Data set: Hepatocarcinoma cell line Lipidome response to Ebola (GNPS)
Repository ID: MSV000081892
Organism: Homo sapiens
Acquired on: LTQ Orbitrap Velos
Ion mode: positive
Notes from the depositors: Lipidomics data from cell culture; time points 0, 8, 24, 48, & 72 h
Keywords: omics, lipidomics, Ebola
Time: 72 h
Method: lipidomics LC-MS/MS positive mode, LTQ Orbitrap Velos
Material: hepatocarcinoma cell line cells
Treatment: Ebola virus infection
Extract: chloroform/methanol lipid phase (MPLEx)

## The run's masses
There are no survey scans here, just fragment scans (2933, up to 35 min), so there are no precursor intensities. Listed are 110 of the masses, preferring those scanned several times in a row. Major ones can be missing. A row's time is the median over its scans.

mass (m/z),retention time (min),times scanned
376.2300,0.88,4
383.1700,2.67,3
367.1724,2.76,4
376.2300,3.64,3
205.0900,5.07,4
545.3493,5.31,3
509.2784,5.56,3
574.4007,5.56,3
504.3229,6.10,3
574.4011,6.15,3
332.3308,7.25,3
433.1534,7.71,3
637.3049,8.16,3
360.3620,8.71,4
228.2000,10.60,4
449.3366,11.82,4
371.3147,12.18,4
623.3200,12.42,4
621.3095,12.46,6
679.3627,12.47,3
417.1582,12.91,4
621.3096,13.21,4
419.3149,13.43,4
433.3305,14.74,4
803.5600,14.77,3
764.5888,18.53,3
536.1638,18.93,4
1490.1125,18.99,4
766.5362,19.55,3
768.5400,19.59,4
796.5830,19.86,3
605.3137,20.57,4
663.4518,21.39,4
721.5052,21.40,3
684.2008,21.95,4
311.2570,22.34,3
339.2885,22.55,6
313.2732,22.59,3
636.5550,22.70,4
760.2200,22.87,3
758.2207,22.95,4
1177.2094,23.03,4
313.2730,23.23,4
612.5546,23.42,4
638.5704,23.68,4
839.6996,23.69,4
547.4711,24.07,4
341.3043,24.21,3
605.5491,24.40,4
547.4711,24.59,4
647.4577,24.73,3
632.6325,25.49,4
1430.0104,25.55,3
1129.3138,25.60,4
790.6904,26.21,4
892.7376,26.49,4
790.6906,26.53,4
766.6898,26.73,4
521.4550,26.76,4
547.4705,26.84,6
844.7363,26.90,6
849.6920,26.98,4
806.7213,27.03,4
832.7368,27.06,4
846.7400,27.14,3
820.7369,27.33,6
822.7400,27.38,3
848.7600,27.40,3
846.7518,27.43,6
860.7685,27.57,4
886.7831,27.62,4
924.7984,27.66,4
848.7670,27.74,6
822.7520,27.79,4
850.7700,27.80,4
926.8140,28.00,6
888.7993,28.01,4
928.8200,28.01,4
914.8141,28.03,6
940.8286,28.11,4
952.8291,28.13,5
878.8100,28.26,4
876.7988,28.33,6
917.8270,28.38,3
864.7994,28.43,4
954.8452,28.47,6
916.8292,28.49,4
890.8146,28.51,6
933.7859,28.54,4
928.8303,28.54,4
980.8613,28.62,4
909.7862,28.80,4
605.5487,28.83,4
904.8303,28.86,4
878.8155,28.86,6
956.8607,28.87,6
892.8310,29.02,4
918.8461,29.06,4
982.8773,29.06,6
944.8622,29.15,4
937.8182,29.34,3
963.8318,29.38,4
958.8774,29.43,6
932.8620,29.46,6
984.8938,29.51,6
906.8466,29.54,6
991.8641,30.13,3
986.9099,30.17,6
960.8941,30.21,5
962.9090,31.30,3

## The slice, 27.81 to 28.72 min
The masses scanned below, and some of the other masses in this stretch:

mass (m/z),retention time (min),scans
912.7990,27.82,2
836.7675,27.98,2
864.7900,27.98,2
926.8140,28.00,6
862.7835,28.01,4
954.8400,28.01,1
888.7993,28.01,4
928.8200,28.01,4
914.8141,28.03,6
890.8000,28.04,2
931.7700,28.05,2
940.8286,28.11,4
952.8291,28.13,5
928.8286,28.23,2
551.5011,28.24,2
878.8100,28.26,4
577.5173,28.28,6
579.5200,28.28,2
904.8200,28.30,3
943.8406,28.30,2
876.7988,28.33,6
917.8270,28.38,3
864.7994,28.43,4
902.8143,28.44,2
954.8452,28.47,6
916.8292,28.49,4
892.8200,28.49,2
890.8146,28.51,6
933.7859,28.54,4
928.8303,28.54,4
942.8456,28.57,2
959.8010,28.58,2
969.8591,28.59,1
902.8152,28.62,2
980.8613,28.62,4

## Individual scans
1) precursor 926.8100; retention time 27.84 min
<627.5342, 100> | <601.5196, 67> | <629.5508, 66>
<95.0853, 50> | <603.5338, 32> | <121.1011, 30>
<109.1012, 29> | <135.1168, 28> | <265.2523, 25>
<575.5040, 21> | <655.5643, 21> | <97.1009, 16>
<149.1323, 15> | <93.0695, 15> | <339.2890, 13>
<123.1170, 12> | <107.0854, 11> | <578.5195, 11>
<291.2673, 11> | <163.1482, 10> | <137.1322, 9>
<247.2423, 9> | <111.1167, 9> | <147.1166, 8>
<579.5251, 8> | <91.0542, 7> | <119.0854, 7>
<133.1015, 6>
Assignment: Ion formula probably C59H108NO6+.
Peaks: 655.5643 = C43H75O4+; 629.5508 = C41H73O4+; 627.5342 = C41H71O4+; 603.5338 = C39H71O4+; 601.5196 = C39H69O4+; 575.5040 = C37H67O4+; 339.2890 = C21H39O3+; 291.2673 = C20H35O+; 265.2523 = C18H33O+; 247.2423 = C18H31+; 163.1482 = C12H19+; 149.1323 = C11H17+; 147.1166 = C11H15+; 137.1322 = C10H17+; 135.1168 = C10H15+; 133.1015 = C10H13+; 123.1170 = C9H15+; 121.1011 = C9H13+; 119.0854 = C9H11+; 111.1167 = C8H15+; 109.1012 = C8H13+; 107.0854 = C8H11+; 97.1009 = C7H13+; 95.0853 = C7H11+; 93.0695 = C7H9+; 91.0542 = C7H7+

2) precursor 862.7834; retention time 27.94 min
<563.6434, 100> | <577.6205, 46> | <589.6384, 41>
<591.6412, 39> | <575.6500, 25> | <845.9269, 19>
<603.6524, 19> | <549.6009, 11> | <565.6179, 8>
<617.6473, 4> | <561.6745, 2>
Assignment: Ion formula C54H104NO6+; adduct and structure open. This scan alone may not settle the call.

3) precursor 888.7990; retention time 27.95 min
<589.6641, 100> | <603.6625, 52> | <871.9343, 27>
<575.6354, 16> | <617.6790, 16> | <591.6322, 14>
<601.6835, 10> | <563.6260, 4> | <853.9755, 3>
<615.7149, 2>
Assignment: Ion formula probably C56H106NO6+.
Peaks: 589.6641 = C42H85+

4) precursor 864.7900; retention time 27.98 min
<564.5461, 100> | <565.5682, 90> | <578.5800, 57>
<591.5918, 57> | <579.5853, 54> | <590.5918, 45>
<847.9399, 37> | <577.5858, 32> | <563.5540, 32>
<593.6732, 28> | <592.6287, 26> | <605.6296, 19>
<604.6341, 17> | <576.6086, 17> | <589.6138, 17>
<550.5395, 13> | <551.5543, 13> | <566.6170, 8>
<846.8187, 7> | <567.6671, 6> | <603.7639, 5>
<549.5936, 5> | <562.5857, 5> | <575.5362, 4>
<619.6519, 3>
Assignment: Ion formula probably C54H104NO6+. What was isolated is the M+2 isotope of that ion.

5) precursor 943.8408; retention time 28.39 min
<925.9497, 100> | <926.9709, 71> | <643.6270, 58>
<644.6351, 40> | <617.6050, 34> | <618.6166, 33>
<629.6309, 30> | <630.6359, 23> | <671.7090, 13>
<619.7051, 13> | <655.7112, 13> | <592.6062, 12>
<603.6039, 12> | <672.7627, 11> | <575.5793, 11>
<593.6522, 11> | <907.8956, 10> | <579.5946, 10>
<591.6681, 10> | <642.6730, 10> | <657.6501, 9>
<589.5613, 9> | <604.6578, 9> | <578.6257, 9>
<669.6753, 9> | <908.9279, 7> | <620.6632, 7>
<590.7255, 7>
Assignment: Ion formula probably C59H111N2O6+. This ion alone may not settle the call.

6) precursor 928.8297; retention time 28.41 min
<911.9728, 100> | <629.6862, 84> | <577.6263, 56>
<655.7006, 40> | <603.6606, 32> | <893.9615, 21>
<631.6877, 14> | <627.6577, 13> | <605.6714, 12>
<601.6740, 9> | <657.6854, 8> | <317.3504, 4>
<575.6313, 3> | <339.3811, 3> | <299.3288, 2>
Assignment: Ion formula C59H110NO6+; adduct and structure open. This scan alone may not settle the call.

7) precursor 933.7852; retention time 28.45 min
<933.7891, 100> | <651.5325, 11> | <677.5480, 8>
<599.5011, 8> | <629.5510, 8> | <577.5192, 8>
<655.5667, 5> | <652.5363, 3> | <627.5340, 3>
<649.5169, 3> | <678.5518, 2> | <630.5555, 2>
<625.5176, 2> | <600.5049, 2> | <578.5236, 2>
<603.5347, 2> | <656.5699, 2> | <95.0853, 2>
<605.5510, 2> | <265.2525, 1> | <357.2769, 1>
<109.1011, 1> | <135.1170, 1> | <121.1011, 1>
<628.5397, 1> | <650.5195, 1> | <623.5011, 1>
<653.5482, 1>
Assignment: Ion C59H106NaO6+, likely [M+Na]+ of C59H106O6; structure open. Likely class: Glycerolipids.
Peaks: 933.7891 = C59H106NaO6+ (precursor); 677.5480 = C43H74NaO4+; 655.5667 = C43H75O4+; 649.5169 = C41H70NaO4+; 629.5510 = C41H73O4+; 605.5510 = C39H73O4+; 603.5347 = C39H71O4+; 577.5192 = C37H69O4+; 357.2769 = C22H38NaO2+; 265.2525 = C18H33O+; 135.1170 = C10H15+; 121.1011 = C9H13+; 109.1011 = C8H13+; 95.0853 = C7H11+

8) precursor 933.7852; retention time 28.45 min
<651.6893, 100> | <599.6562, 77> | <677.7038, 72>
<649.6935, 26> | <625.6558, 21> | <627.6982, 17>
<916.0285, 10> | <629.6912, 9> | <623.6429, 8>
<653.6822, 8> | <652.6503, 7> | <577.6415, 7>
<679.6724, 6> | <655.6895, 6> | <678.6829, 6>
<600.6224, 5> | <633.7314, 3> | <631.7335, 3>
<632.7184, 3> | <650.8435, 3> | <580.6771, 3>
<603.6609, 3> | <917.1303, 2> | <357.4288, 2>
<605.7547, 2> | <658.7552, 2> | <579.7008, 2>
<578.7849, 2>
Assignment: Ion formula probably C59H106NaO6+. This scan alone may not settle the call.

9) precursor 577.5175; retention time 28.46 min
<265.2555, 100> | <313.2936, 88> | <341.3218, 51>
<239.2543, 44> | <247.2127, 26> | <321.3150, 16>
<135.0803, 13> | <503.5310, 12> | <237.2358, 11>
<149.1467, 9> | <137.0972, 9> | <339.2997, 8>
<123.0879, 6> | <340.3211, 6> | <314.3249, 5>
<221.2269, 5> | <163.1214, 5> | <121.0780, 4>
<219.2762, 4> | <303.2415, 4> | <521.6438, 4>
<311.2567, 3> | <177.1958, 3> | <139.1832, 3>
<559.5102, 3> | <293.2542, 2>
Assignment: Ion formula probably C37H69O4+. Much of the strong signal is not assigned to this ion.

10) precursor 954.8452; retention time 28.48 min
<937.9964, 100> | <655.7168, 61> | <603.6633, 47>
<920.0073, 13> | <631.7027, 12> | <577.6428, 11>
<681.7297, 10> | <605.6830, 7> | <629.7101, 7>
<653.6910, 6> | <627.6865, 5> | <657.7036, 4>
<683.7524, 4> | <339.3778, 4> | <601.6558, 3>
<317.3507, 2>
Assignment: Ion formula probably C61H112NO6+. This scan alone may not settle the call.

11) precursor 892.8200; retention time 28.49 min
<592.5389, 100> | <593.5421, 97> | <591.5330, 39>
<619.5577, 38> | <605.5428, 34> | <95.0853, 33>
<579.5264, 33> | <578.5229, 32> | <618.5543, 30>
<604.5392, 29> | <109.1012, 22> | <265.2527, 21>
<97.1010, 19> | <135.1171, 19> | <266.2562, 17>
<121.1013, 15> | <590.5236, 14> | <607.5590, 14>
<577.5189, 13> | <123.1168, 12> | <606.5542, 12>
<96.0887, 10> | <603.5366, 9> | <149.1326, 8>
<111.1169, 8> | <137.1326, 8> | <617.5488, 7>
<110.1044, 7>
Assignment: Ion formula probably C56H108NO6+. What was isolated is the M+2 isotope of that ion.

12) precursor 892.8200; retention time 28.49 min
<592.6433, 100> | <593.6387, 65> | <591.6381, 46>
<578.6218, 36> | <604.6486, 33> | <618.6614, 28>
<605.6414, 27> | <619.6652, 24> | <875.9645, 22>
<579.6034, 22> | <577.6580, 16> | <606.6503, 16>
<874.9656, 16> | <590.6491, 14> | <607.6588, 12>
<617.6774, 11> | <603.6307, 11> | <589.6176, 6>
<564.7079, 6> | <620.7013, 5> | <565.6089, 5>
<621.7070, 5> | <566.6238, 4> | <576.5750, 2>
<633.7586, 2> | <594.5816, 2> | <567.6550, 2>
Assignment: Ion formula C56H108NO6+; adduct and structure open. What was isolated is the M+2 isotope of that ion.

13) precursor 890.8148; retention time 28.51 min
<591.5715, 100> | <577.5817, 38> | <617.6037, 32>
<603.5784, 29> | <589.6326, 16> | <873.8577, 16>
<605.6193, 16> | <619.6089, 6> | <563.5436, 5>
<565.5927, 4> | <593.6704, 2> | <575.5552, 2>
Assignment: Ion formula probably C56H108NO6+. This scan alone may not settle the call.

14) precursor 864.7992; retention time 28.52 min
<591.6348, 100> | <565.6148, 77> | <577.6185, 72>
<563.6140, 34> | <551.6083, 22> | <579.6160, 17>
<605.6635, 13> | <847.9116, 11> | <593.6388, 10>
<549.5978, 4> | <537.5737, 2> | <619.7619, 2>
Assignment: Ion formula C54H106NO6+; adduct and structure open. This scan alone may not settle the call.

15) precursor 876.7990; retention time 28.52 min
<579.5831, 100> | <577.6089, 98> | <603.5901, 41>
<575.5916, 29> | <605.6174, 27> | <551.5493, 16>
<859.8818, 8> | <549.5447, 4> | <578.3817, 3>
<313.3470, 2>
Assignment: Ion formula probably C55H106NO6+.

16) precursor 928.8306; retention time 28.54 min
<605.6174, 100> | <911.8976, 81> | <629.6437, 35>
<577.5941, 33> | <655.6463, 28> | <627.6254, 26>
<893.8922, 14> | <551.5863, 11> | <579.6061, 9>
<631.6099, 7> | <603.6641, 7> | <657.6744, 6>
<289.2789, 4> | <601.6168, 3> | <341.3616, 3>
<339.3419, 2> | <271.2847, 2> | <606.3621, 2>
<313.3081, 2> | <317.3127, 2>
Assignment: Appears at about the same time as scan 7, and together they fit one molecule, C59H106O6, as [M+Na]+ there and [M+NH4]+ here. That would make the ion C59H110NO6+.

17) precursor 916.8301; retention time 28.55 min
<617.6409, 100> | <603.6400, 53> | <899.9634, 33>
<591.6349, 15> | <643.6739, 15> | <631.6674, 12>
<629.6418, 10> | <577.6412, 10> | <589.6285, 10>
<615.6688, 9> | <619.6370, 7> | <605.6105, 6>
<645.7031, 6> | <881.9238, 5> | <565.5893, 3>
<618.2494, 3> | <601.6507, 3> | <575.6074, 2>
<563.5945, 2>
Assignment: Ion formula probably C58H110NO6+.

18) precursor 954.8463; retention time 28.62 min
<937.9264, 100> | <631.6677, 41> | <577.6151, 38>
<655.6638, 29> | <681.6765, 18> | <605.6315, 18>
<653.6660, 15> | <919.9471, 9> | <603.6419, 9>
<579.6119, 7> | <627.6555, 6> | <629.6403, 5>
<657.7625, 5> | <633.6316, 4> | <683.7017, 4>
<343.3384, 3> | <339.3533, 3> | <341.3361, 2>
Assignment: Ion formula probably C61H112NO6+.

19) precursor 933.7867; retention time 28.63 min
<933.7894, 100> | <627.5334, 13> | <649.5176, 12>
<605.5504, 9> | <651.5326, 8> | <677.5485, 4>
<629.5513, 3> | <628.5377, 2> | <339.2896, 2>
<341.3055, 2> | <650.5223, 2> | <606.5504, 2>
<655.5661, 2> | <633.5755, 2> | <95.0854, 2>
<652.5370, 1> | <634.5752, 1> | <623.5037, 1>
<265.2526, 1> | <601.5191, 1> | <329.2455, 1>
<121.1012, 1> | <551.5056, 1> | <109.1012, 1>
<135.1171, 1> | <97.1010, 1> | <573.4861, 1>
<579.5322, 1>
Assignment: Ion formula probably C59H106NaO6+.
Peaks: 933.7894 = C59H106NaO6+ (precursor); 677.5485 = C43H74NaO4+; 655.5661 = C43H75O4+; 649.5176 = C41H70NaO4+; 629.5513 = C41H73O4+; 623.5037 = C41H67O4+; 605.5504 = C39H73O4+; 601.5191 = C39H69O4+; 579.5322 = C35H72NaO4+; 341.3055 = C21H41O3+; 339.2896 = C21H39O3+; 329.2455 = C20H34NaO2+; 265.2526 = C18H33O+; 135.1171 = C10H15+; 121.1012 = C9H13+; 109.1012 = C8H13+; 97.1010 = C7H13+; 95.0854 = C7H11+

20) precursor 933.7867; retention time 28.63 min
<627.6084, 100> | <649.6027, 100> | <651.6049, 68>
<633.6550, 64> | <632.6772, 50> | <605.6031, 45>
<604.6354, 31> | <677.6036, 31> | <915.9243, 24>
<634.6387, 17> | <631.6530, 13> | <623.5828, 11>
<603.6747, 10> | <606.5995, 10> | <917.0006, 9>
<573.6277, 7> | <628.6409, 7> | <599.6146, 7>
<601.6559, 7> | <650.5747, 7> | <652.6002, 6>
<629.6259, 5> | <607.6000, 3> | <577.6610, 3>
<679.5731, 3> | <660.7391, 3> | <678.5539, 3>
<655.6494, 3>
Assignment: Ion C59H106NaO6+, likely [M+Na]+ of C59H106O6; structure open. Likely class: Glycerolipids. This scan alone may not settle the call.
Peaks: 677.6036 = C41H82NaO5+; 633.6550 = C43H85O2+; 627.6084 = C43H79O2+; 605.6031 = C44H77+; 599.6146 = C42H79O+

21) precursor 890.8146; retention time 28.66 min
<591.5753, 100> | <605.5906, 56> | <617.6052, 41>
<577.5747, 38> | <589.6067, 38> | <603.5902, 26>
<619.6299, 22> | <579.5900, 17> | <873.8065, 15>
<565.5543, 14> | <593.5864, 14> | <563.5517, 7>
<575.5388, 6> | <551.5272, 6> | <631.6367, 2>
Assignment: Ion formula probably C56H108NO6+.

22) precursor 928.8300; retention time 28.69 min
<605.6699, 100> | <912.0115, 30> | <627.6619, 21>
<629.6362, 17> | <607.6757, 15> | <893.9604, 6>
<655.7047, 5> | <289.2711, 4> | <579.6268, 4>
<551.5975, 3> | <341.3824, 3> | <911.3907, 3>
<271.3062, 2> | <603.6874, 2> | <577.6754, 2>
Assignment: This mass peaks at the same time as that of scan 7, and the two masses fit one molecule, C59H106O6, as [M+Na]+ there and [M+NH4]+ here. So this ion is probably C59H110NO6+.

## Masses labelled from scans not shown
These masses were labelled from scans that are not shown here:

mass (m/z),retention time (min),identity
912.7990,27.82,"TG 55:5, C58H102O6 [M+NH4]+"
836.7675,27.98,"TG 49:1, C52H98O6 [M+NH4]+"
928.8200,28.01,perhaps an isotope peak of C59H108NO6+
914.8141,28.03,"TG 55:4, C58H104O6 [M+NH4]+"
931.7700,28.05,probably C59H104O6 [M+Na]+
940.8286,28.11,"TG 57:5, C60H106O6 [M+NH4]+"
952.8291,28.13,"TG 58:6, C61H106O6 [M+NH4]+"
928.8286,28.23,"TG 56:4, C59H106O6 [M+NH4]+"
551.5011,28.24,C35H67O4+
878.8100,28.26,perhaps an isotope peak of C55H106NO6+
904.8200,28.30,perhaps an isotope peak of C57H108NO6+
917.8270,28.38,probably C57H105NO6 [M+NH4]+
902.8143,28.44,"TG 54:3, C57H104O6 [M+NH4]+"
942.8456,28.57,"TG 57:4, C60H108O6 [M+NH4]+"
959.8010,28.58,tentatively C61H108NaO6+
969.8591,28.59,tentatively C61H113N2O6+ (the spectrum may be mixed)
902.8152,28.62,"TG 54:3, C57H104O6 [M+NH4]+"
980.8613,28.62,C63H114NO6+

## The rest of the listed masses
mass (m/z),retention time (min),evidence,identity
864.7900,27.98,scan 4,perhaps an isotope peak of C54H104NO6+
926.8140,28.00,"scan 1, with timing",probably [M+NH4]+ of the molecule that gives 931.7700 (C59H104O6)
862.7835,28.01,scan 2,probably C54H104NO6+
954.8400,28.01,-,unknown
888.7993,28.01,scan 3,tentatively C56H106NO6+
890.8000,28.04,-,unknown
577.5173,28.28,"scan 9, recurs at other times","tentatively C37H69O4+ (the spectrum may be mixed) (perhaps background, or a peak's tail)"
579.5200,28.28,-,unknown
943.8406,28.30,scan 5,tentatively C59H111N2O6+
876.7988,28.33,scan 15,tentatively C55H106NO6+
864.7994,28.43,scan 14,probably C54H106NO6+
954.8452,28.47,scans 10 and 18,tentatively C61H112NO6+
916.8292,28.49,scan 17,tentatively C58H110NO6+
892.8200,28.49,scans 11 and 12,perhaps an isotope peak of C56H108NO6+
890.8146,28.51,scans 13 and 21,tentatively C56H108NO6+
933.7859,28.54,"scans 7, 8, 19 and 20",probably C59H106O6 [M+Na]+
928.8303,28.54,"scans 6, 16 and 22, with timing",probably [M+NH4]+ of the molecule that gives 933.7859 (C59H106O6)

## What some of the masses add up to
- At 28.05 min, 2 masses probably come from one molecule, C59H104O6: 931.7700 [M+Na]+ and 926.8140 [M+NH4]+.
- At 28.54 min, 2 masses probably come from one molecule, C59H106O6: 933.7859 [M+Na]+ and 928.8303 [M+NH4]+.